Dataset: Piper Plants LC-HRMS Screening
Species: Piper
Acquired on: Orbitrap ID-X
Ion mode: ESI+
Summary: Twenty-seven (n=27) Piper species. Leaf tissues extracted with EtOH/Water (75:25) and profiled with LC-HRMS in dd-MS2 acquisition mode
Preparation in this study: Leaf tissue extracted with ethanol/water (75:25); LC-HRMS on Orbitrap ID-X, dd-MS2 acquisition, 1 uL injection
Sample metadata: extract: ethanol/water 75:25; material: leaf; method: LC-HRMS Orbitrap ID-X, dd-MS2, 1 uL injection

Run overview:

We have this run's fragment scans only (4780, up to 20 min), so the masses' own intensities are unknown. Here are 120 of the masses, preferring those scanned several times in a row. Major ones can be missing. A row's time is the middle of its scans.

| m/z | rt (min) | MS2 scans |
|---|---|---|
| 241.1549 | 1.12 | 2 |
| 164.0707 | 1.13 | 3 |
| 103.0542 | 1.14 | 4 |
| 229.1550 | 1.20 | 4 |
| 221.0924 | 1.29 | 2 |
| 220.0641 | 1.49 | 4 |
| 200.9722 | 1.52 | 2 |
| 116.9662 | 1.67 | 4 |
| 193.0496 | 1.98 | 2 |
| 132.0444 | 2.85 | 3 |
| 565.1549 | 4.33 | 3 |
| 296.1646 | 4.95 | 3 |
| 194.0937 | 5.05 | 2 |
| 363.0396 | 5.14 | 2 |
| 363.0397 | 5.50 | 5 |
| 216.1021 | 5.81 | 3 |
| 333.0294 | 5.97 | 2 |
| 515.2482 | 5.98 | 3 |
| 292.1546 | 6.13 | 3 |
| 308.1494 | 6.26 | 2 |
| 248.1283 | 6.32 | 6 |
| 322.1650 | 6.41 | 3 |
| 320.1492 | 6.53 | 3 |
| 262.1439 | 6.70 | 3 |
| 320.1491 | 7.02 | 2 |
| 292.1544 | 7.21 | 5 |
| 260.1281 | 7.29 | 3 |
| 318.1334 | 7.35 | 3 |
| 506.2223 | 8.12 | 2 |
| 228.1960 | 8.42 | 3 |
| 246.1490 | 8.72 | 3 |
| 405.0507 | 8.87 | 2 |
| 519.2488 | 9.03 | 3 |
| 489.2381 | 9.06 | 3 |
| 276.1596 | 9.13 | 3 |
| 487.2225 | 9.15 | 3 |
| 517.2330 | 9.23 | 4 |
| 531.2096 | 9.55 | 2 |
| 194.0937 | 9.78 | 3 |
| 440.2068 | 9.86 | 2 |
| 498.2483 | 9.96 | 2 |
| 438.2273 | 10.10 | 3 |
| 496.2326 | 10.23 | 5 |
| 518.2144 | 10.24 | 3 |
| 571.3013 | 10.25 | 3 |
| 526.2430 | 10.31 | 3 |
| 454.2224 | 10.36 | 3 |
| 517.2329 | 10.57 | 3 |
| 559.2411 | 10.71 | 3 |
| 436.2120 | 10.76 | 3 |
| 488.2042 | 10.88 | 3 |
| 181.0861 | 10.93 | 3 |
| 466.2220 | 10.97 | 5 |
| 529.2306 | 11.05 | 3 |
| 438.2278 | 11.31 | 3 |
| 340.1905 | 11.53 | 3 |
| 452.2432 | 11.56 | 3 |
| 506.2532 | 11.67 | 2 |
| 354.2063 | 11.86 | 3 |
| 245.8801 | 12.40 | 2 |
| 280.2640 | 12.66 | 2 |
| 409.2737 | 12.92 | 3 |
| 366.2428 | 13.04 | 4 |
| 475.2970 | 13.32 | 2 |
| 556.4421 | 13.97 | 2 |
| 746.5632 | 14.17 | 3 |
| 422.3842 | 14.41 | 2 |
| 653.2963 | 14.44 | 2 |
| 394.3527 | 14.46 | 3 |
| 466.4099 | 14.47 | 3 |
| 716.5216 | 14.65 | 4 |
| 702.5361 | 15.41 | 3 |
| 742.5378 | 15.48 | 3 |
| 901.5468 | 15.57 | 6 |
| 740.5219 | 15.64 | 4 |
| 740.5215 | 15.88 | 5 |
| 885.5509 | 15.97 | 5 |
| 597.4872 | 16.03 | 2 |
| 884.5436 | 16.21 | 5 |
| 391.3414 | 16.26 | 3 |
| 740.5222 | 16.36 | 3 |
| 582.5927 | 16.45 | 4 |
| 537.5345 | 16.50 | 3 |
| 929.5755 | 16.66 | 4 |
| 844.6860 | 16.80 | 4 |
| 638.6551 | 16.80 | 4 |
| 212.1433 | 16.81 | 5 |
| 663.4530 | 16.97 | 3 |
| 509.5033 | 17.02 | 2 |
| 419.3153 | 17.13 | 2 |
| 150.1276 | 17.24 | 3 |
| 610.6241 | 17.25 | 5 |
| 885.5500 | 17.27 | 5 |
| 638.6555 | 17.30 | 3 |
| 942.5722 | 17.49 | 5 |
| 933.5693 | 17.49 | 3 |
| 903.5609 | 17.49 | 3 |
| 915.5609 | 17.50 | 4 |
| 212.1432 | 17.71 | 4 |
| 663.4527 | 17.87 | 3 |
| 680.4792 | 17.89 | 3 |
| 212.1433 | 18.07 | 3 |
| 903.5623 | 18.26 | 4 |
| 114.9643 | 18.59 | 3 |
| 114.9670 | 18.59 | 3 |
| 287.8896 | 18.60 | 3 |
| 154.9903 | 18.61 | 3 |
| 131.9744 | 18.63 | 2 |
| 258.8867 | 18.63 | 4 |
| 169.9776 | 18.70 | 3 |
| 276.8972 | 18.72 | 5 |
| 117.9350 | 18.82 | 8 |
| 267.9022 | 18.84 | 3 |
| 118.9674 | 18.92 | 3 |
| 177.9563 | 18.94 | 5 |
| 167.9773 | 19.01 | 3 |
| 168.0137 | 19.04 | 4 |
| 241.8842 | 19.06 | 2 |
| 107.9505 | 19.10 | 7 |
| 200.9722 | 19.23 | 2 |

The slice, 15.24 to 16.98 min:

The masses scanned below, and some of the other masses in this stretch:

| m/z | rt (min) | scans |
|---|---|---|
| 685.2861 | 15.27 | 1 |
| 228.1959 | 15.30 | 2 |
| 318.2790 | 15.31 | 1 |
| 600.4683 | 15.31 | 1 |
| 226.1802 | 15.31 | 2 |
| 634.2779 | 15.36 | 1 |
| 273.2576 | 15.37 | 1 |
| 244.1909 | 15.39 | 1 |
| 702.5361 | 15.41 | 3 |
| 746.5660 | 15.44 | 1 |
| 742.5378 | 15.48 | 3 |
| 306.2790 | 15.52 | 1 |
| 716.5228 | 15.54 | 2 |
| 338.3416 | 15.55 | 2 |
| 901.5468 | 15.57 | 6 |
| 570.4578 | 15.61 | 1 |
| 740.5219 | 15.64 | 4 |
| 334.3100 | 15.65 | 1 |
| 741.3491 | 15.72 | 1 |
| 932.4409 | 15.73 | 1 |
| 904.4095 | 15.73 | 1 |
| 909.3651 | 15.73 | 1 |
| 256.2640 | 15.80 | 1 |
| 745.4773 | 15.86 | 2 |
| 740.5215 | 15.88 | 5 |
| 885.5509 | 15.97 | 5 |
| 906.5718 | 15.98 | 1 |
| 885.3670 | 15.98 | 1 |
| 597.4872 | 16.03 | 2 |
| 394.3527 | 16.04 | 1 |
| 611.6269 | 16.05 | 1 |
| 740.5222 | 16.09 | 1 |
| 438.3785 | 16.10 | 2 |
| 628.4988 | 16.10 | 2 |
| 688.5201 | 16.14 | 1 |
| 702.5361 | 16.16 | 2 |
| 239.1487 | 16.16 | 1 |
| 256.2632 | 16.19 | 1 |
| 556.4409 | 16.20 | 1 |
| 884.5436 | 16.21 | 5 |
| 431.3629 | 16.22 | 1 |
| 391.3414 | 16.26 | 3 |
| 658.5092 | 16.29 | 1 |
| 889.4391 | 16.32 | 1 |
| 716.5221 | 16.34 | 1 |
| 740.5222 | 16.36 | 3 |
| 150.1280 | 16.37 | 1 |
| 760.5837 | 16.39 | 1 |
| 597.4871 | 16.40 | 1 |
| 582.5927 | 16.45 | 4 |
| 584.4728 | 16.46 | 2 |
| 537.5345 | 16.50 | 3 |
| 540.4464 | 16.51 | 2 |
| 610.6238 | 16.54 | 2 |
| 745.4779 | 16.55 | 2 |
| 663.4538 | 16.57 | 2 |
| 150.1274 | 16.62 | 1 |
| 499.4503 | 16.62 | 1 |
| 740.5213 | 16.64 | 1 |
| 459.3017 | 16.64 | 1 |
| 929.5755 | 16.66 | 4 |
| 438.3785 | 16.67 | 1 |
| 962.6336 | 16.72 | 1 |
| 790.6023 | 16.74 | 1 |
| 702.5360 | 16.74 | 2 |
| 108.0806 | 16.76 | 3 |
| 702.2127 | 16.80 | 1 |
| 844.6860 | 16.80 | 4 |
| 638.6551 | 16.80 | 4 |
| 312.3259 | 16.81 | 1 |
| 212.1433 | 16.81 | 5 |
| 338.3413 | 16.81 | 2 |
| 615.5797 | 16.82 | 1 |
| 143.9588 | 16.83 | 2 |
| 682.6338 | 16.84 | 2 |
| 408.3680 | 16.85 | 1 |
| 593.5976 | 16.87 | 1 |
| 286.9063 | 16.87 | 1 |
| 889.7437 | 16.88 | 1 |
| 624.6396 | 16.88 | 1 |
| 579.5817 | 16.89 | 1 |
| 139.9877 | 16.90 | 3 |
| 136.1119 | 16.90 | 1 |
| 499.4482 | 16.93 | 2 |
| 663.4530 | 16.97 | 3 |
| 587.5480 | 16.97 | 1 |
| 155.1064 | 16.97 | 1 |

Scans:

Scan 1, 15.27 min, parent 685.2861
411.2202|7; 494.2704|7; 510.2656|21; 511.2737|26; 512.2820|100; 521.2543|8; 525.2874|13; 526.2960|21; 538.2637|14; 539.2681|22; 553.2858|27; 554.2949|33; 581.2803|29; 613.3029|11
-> Ranked ion formulas (unconfirmed): C34H47ClN2NaO9+, score 0.12.

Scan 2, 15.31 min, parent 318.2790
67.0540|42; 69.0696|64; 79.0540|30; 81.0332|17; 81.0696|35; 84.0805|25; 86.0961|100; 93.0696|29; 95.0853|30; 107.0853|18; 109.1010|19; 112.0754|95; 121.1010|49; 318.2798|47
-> Composition C21H36NO+; not identified further. Confidence 1.00. Class: Piperidines.
Peak formulas, by exact mass:
  318.2798 = precursor
  121.1010 = C9H13+ (C12H23NO lost)
  112.0754 = C6H10NO+
  109.1010 = C8H13+
  107.0853 = C8H11+
  95.0853 = C7H11+
  93.0696 = C7H9+
  86.0961 = C5H12N+
  84.0805 = C5H10N+
  81.0696 = C6H9+
  81.0332 = C5H5O+
  79.0540 = C6H7+
  69.0696 = C5H9+
  67.0540 = C5H7+

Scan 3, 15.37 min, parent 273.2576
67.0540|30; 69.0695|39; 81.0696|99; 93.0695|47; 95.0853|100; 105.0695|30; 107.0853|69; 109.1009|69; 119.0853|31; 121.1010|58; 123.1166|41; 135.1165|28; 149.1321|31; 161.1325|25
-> Composition C20H33+; not identified further. Confidence 1.00.
Peak formulas, by exact mass:
  161.1325 = C12H17+ (C8H16 lost)
  149.1321 = C11H17+ (C9H16 lost)
  135.1165 = C10H15+ (C10H18 lost)
  123.1166 = C9H15+ (C11H18 lost)
  121.1010 = C9H13+ (C11H20 lost)
  119.0853 = C9H11+ (C11H22 lost)
  109.1009 = C8H13+ (C12H20 lost)
  107.0853 = C8H11+ (C12H22 lost)
  105.0695 = C8H9+ (C12H24 lost)
  95.0853 = C7H11+ (C13H22 lost)
  93.0695 = C7H9+ (C13H24 lost)
  81.0696 = C6H9+ (C14H24 lost)
  69.0695 = C5H9+
  67.0540 = C5H7+

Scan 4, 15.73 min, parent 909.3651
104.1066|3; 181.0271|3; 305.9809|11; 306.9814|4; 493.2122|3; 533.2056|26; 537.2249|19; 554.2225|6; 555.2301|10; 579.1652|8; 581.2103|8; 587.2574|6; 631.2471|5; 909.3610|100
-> Fragments with one fitting formula: 104.1066 C5H14NO+.

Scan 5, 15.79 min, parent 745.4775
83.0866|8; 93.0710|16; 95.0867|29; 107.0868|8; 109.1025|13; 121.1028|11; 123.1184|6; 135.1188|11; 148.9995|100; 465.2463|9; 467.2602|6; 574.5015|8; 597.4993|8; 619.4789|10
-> Composition C41H71NaO8P+; not identified further. This ion alone may not settle the call. Confidence 0.96.

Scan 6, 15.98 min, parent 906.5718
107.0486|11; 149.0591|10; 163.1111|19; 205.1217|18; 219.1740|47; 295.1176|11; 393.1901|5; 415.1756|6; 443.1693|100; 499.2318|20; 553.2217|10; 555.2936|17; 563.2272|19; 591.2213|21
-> Fragments with one fitting formula: 163.1111 C11H15O+, 107.0486 C7H7O+.

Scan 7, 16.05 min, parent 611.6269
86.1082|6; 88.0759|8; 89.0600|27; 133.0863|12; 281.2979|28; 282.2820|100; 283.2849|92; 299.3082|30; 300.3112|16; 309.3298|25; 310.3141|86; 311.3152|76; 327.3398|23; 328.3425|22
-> Fragments with one fitting formula: 89.0600 C4H9O2+, 88.0759 C4H10NO+.

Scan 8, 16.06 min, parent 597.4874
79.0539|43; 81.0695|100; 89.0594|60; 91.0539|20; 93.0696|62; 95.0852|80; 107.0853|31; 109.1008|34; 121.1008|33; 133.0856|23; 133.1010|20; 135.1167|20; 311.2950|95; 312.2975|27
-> Best ion formula, uncertain: C39H65O4+.
Peak formulas, by exact mass:
  311.2950 = C20H39O2+
  135.1167 = C10H15+
  133.1010 = C10H13+
  121.1008 = C9H13+
  109.1008 = C8H13+
  107.0853 = C8H11+
  95.0852 = C7H11+
  93.0696 = C7H9+
  91.0539 = C7H7+
  81.0695 = C6H9+
  79.0539 = C6H7+

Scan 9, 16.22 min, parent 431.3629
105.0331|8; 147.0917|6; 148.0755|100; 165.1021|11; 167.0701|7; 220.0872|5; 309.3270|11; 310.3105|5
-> Likely formula C27H46N2O2 ([M+H]+, ion C27H47N2O2+). Confidence 0.98. Class: Benzene and substituted derivatives.
Peak formulas, by exact mass:
  310.3105 = C20H40NO+ (C7H7NO lost)
  165.1021 = C9H13N2O+
  148.0755 = C9H10NO+
  147.0917 = C9H11N2+
  105.0331 = C7H5O+

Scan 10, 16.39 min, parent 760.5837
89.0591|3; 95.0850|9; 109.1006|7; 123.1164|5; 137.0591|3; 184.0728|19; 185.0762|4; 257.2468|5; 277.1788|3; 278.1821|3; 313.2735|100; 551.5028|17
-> Best ion formula, uncertain: C42H83NO8P+. Confidence 0.75. Class: Glycerophospholipids.
Peak formulas, by exact mass:
  551.5028 = C35H67O4+
  313.2735 = C19H37O3+
  257.2468 = C16H33O2+
  184.0728 = C5H15NO4P+
  123.1164 = C9H15+
  109.1006 = C8H13+
  95.0850 = C7H11+

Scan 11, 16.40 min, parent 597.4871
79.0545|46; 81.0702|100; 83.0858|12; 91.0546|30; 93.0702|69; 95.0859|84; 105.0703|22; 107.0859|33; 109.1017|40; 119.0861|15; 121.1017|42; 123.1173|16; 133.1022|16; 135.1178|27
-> Best ion formula, uncertain: C39H65O4+.
Peak formulas, by exact mass:
  123.1173 = C9H15+
  121.1017 = C9H13+
  119.0861 = C9H11+
  109.1017 = C8H13+
  107.0859 = C8H11+
  105.0703 = C8H9+
  95.0859 = C7H11+
  93.0702 = C7H9+
  91.0546 = C7H7+
  83.0858 = C6H11+
  81.0702 = C6H9+
  79.0545 = C6H7+

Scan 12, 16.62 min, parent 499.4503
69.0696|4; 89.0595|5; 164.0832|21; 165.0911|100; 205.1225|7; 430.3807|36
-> Likely formula C34H58O2 ([M+H]+, ion C34H59O2+). Confidence 0.89. Class: Prenol lipids.
Peak formulas, by exact mass:
  430.3807 = C29H50O2+•
  205.1225 = C13H17O2+
  165.0911 = C10H13O2+
  164.0832 = C10H12O2+•
Possible structures for C34H58O2 [M+H]+ (probability):
  CC(C)=CCOc1c(C)c(C)c2c(c1C)CCC(C)(CCCC(C)CCCC(C)CCCC(C)C)O2 (in silico): 12%
  CC(C)=CCC1Cc2c(C)c(O)c(C)c(C)c2OC1(C)CCCC(C)CCCC(C)CCCC(C)C: 7%
  not listed: 81%

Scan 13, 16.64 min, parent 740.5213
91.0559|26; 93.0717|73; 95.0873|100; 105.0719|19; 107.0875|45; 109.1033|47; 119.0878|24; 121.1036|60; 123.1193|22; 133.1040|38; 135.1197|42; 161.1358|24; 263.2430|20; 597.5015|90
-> Composition C41H75NO8P+; not identified further. Some main peaks are unassigned, so the spectrum may be mixed.

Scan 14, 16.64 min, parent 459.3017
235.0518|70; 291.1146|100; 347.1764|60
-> Likely formula C28H43O3P ([M+H]+, ion C28H44O3P+). Confidence 0.90. Class: Benzene and substituted derivatives.
Peak formulas, by exact mass:
  347.1764 = C20H28O3P+ (C8H16 lost)
  291.1146 = C16H20O3P+ (C12H24 lost)
  235.0518 = C12H12O3P+
Possible structures for C28H43O3P [M+H]+ (probability):
  bis(2,4-ditert-butylphenyl) hydrogen phosphite, CC(C)(C)c1ccc(OP(O)Oc2ccc(C(C)(C)C)cc2C(C)(C)C)c(C(C)(C)C)c1: 49%
  bis(3,5-ditert-butylphenyl) hydrogen phosphite, CC(C)(C)c1cc(OP(O)Oc2cc(C(C)(C)C)cc(C(C)(C)C)c2)cc(C(C)(C)C)c1: 3%
  bis(3,4-ditert-butylphenyl) hydrogen phosphite, CC(C)(C)c1ccc(OP(O)Oc2ccc(C(C)(C)C)c(C(C)(C)C)c2)cc1C(C)(C)C: 3%
  not listed: 45%

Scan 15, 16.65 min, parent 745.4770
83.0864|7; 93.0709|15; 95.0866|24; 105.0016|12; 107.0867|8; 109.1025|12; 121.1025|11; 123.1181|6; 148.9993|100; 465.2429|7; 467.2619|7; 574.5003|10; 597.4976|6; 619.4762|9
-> Composition C41H71NaO8P+; not identified further. This ion alone may not settle the call. Confidence 0.96.
Peak formulas, by exact mass:
  83.0864 = C6H11+

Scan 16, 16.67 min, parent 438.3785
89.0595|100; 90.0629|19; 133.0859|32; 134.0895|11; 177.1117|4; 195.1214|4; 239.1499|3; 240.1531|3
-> Likely formula C23H48O6 ([M+NH4]+, ion C23H52NO6+). Confidence 0.89. Class: Organooxygen compounds.
Possible structures for C23H48O6 [M+NH4]+ (probability):
  2-[2-[2-[2-(2-tridecoxyethoxy)ethoxy]ethoxy]ethoxy]ethanol, CCCCCCCCCCCCCOCCOCCOCCOCCOCCO: 10%
  CCCCCCCCCCCC(C)OCCOCCOCCOCCOCCO (in silico): 7%
  not listed: 83%

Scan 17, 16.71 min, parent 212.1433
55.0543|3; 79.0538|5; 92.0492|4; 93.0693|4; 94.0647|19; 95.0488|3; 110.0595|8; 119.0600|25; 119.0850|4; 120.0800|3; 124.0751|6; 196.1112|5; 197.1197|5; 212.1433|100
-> Best ion formula, uncertain: C15H18N+. Confidence 0.70.
Peak formulas, by exact mass:
  212.1433 = precursor
  197.1197 = C14H15N+•
  196.1112 = C14H14N+ (CH4 lost)
  120.0800 = C8H10N+ (C7H8 lost)
  119.0850 = C9H11+ (C6H7N lost)
  94.0647 = C6H8N+ (C9H10 lost)
  93.0693 = C7H9+ (C8H9N lost)
  92.0492 = C6H6N+ (C9H12 lost)
  79.0538 = C6H7+ (C9H11N lost)
  55.0543 = C4H7+ (C11H11N lost)

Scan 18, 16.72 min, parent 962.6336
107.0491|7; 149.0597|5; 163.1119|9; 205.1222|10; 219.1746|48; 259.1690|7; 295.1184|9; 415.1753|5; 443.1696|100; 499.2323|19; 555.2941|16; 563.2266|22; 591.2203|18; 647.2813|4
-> [M+NH4]+ of C57H84O11; best candidate, uncertain: CC(C)(C)c1cc(CCC(=O)OCC(COC=O)(COC(=O)CCc2cc(C(C)(C)C)c(O)c(C(C)(C)C)c2)COC(=O)CCc2cc(C(C)(C)C)c(O)c(C(C)(C)C)c2)cc(C(C)(C)C)c1O. Confidence 0.59.
Peak formulas, by exact mass:
  563.2266 = C32H35O9+
  555.2941 = C32H43O8+
  499.2323 = C28H35O8+
  443.1696 = C24H27O8+
  415.1753 = C23H27O7+
  259.1690 = C17H23O2+
  219.1746 = C15H23O+
  205.1222 = C13H17O2+
  163.1119 = C11H15O+
  149.0597 = C9H9O2+
  107.0491 = C7H7O+
Possible structures for C57H84O11 [M+NH4]+ (probability):
  CC(C)(C)c1cc(CCC(=O)OCC(COC=O)(COC(=O)CCc2cc(C(C)(C)C)c(O)c(C(C)(C)C)c2)COC(=O)CCc2cc(C(C)(C)C)c(O)c(C(C)(C)C)c2)cc(C(C)(C)C)c1O: 59%
  not listed: 41%

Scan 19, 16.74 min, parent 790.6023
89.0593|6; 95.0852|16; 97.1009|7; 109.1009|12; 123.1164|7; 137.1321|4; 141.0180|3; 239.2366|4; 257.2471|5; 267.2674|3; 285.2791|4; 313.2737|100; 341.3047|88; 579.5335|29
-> Fragments with one fitting formula: 123.1164 C9H15+, 109.1009 C8H13+, 97.1009 C7H13+, 95.0852 C7H11+, 89.0593 C4H9O2+.

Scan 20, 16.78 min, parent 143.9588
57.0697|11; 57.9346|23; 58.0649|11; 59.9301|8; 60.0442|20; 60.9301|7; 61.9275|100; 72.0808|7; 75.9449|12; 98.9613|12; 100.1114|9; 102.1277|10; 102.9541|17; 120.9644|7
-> Likely inorganic or metal-containing ion. Confidence 0.80.

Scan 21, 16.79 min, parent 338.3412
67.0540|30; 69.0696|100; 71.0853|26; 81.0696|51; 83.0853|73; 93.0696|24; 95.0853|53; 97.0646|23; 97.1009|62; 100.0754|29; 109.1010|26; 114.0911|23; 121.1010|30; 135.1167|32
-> Likely formula C22H43NO ([M+H]+, ion C22H44NO+). Confidence 0.93. Class: Fatty Acyls.
Peak formulas, by exact mass:
  135.1167 = C10H15+
  121.1010 = C9H13+
  114.0911 = C6H12NO+
  109.1010 = C8H13+
  100.0754 = C5H10NO+
  97.1009 = C7H13+
  97.0646 = C6H9O+
  95.0853 = C7H11+
  93.0696 = C7H9+
  83.0853 = C6H11+
  81.0696 = C6H9+
  71.0853 = C5H11+
  69.0696 = C5H9+
  67.0540 = C5H7+

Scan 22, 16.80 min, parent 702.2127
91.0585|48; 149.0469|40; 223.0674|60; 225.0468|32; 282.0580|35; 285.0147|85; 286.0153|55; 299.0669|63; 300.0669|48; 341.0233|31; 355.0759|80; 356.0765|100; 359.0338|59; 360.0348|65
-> Likely siloxane background ion. Confidence 0.95.

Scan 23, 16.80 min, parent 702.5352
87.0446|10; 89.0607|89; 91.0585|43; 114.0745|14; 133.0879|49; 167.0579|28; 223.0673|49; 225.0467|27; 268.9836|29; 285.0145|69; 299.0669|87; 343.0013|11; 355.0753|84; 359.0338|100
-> Best ion formula, uncertain: C35H76NO12+. A better scan would help confirm this.

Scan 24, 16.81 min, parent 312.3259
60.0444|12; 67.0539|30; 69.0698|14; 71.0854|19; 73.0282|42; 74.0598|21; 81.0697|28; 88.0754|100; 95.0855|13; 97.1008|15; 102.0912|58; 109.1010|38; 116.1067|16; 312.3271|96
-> Tentatively Icosanamide, CCCCCCCCCCCCCCCCCCCC(N)=O or a related isomer (C20H41NO, [M+H]+). Confidence 0.63. Class: Fatty Acyls.
Peak formulas, by exact mass:
  312.3271 = precursor
  116.1067 = C6H14NO+ (C14H28 lost)
  109.1010 = C8H13+
  102.0912 = C5H12NO+
  97.1008 = C7H13+
  95.0855 = C7H11+
  88.0754 = C4H10NO+
  81.0697 = C6H9+
  74.0598 = C3H8NO+
  71.0854 = C5H11+
  69.0698 = C5H9+
  67.0539 = C5H7+
  60.0444 = C2H6NO+

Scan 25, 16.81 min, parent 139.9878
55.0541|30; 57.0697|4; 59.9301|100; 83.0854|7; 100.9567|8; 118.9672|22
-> Likely inorganic or metal-containing ion. A better scan would help confirm this. Confidence 0.78.

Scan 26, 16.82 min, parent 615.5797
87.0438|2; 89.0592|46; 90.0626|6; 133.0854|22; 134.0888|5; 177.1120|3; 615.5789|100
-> Likely CCCCCCCCCCCCCCCCCC(=O)NCCNC(=O)CCCCCCCCCCCCCCCCC or a close isomer (C38H76N2O2, [M+Na]+). Confidence 0.70. Class: Fatty Acyls. This ion alone may not settle the call.
Peak formulas, by exact mass:
  615.5789 = precursor
  87.0438 = C4H7O2+

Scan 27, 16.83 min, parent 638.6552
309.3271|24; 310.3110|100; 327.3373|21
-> Ranked ion formulas (unconfirmed): C40H84N3O2+, score 0.17.

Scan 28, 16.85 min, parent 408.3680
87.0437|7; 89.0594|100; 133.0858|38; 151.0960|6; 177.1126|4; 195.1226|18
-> Tentatively 2-[2-[2-(2-tetradecoxyethoxy)ethoxy]ethoxy]ethanol, CCCCCCCCCCCCCCOCCOCCOCCOCCO or a related isomer (C22H46O5, [M+NH4]+). Confidence 0.65. Class: Organooxygen compounds.
Peak formulas, by exact mass:
  195.1226 = C8H19O5+
  151.0960 = C6H15O4+
  87.0437 = C4H7O2+

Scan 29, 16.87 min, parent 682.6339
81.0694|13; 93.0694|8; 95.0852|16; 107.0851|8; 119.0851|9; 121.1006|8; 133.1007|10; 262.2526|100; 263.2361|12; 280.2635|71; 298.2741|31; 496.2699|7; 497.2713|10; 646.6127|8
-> Likely formula C42H83NO5 ([M+H]+, ion C42H84NO5+). Confidence 0.92.
Peak formulas, by exact mass:
  646.6127 = C42H80NO3+ (2 H2O lost)
  298.2741 = C18H36NO2+
  280.2635 = C18H34NO+
  263.2361 = C18H31O+
  262.2526 = C18H32N+
  133.1007 = C10H13+
  121.1006 = C9H13+
  119.0851 = C9H11+
  107.0851 = C8H11+
  95.0852 = C7H11+
  93.0694 = C7H9+
  81.0694 = C6H9+

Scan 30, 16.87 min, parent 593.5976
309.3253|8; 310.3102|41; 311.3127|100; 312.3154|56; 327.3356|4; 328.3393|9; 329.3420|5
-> Appears at about the same time as scan 26, and the two masses fit one molecule, C38H76N2O2, as [M+Na]+ there and [M+H]+ here. That would make the ion C38H77N2O2+.

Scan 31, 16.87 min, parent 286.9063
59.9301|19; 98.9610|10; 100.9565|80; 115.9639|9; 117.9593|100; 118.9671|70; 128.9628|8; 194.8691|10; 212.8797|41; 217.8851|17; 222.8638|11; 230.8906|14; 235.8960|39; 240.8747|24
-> Likely inorganic or metal-containing ion. Confidence 0.80.

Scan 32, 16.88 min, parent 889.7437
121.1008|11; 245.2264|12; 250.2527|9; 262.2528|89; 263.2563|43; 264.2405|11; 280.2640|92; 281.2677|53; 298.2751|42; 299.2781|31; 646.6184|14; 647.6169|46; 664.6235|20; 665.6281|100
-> Tentatively the lipid HexCer 44:1;O4 (C50H97NO10, [M+NH4]+). Confidence 0.58.
Peak formulas, by exact mass:
  664.6235 = C42H82NO4+
  280.2640 = C18H34NO+
  262.2528 = C18H32N+
  250.2527 = C17H32N+
  245.2264 = C18H29+
  121.1008 = C9H13+

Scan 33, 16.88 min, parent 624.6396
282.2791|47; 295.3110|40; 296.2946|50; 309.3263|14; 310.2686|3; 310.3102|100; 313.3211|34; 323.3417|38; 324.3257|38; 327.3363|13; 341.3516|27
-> Ranked ion formulas (unconfirmed): C39H82N3O2+, score 0.20.

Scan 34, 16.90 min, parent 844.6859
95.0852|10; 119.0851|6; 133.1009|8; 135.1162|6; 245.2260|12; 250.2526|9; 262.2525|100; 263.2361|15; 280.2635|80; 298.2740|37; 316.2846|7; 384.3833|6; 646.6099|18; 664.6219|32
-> Likely formula C48H93NO10 ([M+H]+, ion C48H94NO10+). Confidence 0.92.
Peak formulas, by exact mass:
  664.6219 = C42H82NO4+ (C6H12O6 lost)
  646.6099 = C42H80NO3+ (C6H14O7 lost)
  384.3833 = C24H50NO2+
  316.2846 = C18H38NO3+
  298.2740 = C18H36NO2+
  280.2635 = C18H34NO+
  263.2361 = C18H31O+
  262.2525 = C18H32N+
  250.2526 = C17H32N+
  245.2260 = C18H29+
  135.1162 = C10H15+
  133.1009 = C10H13+
  119.0851 = C9H11+
  95.0852 = C7H11+

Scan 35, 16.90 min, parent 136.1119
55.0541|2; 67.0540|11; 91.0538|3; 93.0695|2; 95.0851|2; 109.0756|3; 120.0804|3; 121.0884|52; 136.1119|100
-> Composition C9H14N+; not identified further. Confidence 1.00.
Peak formulas, by exact mass:
  136.1119 = precursor
  121.0884 = C8H11N+•
  120.0804 = C8H10N+ (CH4 lost)
  93.0695 = C7H9+ (C2H5N lost)
  91.0538 = C7H7+ (C2H7N lost)
  67.0540 = C5H7+ (C4H7N lost)
  55.0541 = C4H7+ (C5H7N lost)

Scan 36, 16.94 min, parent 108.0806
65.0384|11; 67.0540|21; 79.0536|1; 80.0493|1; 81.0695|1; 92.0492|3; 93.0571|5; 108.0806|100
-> Composition C7H10N+; not identified further. Confidence 1.00. Class: Pyridines and derivatives.
Peak formulas, by exact mass:
  108.0806 = precursor
  93.0571 = C6H7N+•
  92.0492 = C6H6N+ (CH4 lost)
  80.0493 = C5H6N+ (C2H4 lost)
  79.0536 = C6H7+ (CH3N lost)
  67.0540 = C5H7+ (C2H3N lost)
  65.0384 = C5H5+ (C2H5N lost)

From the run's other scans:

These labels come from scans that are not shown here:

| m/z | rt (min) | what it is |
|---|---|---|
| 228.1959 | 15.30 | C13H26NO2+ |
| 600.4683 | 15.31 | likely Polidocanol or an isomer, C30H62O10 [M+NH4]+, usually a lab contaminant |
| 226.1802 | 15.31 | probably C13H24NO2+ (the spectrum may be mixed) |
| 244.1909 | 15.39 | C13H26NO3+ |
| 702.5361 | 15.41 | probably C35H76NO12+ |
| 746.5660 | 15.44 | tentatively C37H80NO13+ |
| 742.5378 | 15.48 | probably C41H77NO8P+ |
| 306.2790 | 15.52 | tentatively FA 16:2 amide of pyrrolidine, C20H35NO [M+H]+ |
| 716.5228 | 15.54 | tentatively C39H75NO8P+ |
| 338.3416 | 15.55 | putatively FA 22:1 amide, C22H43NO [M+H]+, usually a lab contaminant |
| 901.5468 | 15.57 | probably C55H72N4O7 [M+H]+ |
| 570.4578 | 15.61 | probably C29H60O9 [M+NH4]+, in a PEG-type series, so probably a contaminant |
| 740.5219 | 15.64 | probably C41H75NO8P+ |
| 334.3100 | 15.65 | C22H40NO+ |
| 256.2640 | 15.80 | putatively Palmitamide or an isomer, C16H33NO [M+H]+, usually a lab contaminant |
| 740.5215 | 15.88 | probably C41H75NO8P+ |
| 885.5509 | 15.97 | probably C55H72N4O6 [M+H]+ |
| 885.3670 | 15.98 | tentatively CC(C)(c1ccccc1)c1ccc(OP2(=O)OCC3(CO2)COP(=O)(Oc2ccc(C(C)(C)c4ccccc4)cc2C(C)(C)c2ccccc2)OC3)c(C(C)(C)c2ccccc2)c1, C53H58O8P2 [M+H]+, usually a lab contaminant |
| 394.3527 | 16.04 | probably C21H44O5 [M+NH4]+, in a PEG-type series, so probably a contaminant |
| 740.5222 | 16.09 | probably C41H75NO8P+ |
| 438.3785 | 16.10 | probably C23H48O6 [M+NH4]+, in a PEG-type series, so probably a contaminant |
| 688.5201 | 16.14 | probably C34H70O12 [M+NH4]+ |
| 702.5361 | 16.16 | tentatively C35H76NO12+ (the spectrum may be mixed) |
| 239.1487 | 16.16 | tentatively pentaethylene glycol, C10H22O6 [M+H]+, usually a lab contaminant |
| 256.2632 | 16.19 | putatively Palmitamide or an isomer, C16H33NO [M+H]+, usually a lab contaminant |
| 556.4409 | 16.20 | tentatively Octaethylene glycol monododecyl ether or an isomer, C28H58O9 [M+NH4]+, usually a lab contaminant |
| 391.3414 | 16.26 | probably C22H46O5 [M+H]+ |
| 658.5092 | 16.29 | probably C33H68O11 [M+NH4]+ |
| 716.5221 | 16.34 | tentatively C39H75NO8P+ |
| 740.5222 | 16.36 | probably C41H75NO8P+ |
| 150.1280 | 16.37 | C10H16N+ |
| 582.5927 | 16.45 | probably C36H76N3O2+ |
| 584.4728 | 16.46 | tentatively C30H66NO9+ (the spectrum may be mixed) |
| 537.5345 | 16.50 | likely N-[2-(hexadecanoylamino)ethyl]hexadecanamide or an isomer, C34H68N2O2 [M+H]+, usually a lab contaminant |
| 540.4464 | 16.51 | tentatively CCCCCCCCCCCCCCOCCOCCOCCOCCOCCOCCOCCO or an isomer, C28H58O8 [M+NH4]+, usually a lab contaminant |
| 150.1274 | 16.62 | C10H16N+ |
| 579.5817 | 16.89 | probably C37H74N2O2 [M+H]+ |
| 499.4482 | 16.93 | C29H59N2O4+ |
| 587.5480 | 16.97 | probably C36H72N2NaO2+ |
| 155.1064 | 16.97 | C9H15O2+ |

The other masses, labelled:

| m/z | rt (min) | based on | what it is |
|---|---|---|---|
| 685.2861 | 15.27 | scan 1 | unassigned |
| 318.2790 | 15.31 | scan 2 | C21H36NO+ |
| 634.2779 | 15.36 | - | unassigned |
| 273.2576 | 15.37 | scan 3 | C20H33+ |
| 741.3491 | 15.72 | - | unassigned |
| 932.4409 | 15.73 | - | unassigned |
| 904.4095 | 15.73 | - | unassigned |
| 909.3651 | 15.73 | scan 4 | unassigned |
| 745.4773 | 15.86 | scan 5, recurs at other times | probably C41H71NaO8P+ (perhaps background, or a peak's tail) |
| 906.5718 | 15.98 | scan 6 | unassigned |
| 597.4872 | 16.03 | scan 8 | tentatively C39H65O4+ |
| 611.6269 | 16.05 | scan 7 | unassigned |
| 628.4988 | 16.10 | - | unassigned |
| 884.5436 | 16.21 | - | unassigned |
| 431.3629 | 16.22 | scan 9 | probably C27H46N2O2 [M+H]+ |
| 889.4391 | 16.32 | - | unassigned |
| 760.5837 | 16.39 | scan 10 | tentatively C42H83NO8P+ |
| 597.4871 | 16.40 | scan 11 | tentatively C39H65O4+ |
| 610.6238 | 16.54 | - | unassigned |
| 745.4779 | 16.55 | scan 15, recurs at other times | probably C41H71NaO8P+ (perhaps background, or a peak's tail) |
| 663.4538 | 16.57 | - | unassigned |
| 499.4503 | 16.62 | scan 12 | probably C34H58O2 [M+H]+ |
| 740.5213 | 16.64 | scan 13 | probably C41H75NO8P+ (the spectrum may be mixed) |
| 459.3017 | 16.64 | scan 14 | probably C28H43O3P [M+H]+ |
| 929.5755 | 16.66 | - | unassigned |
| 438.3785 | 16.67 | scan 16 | probably C23H48O6 [M+NH4]+, in a PEG-type series, so probably a contaminant |
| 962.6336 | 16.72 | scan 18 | tentatively CC(C)(C)c1cc(CCC(=O)OCC(COC=O)(COC(=O)CCc2cc(C(C)(C)C)c(O)c(C(C)(C)C)c2)COC(=O)CCc2cc(C(C)(C)C)c(O)c(C(C)(C)C)c2)cc(C(C)(C)C)c1O, C57H84O11 [M+NH4]+, usually a lab contaminant |
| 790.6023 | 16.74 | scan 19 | unassigned |
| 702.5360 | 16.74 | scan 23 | tentatively C35H76NO12+ |
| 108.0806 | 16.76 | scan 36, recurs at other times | C7H10N+ (perhaps background, or a peak's tail) |
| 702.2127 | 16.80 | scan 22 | probably a siloxane background ion |
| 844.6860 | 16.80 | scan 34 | probably C48H93NO10 [M+H]+ |
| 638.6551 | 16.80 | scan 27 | unassigned |
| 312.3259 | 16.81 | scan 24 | tentatively Icosanamide or an isomer, C20H41NO [M+H]+ |
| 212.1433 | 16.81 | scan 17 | tentatively C15H18N+ |
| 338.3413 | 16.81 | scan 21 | probably C22H43NO [M+H]+ |
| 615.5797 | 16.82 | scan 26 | likely CCCCCCCCCCCCCCCCCC(=O)NCCNC(=O)CCCCCCCCCCCCCCCCC or an isomer, C38H76N2O2 [M+Na]+, usually a lab contaminant |
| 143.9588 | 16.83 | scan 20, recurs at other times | probably an inorganic or metal-containing ion (perhaps background, or a peak's tail) |
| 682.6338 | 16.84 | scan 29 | probably C42H83NO5 [M+H]+ |
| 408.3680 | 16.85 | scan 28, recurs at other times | tentatively 2-[2-[2-(2-tetradecoxyethoxy)ethoxy]ethoxy]ethanol or an isomer, C22H46O5 [M+NH4]+, usually a lab contaminant (perhaps background, or a peak's tail) |
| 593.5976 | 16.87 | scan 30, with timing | probably [M+H]+ of the molecule that gives 615.5797 (C38H76N2O2), usually a lab contaminant |
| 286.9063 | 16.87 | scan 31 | probably an inorganic or metal-containing ion |
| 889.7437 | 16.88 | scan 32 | tentatively HexCer 44:1;O4, C50H97NO10 [M+NH4]+ |
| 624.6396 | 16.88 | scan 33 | unassigned |
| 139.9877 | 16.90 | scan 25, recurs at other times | probably an inorganic or metal-containing ion (perhaps background, or a peak's tail) |
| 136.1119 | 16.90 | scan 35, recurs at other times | C9H14N+ (perhaps background, or a peak's tail) |
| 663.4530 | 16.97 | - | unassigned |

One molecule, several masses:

- At 16.82 min, 2 masses probably come from one molecule, likely CCCCCCCCCCCCCCCCCC(=O)NCCNC(=O)CCCCCCCCCCCCCCCCC or an isomer (C38H76N2O2), usually a lab contaminant: 615.5797 [M+Na]+ and 593.5976 [M+H]+.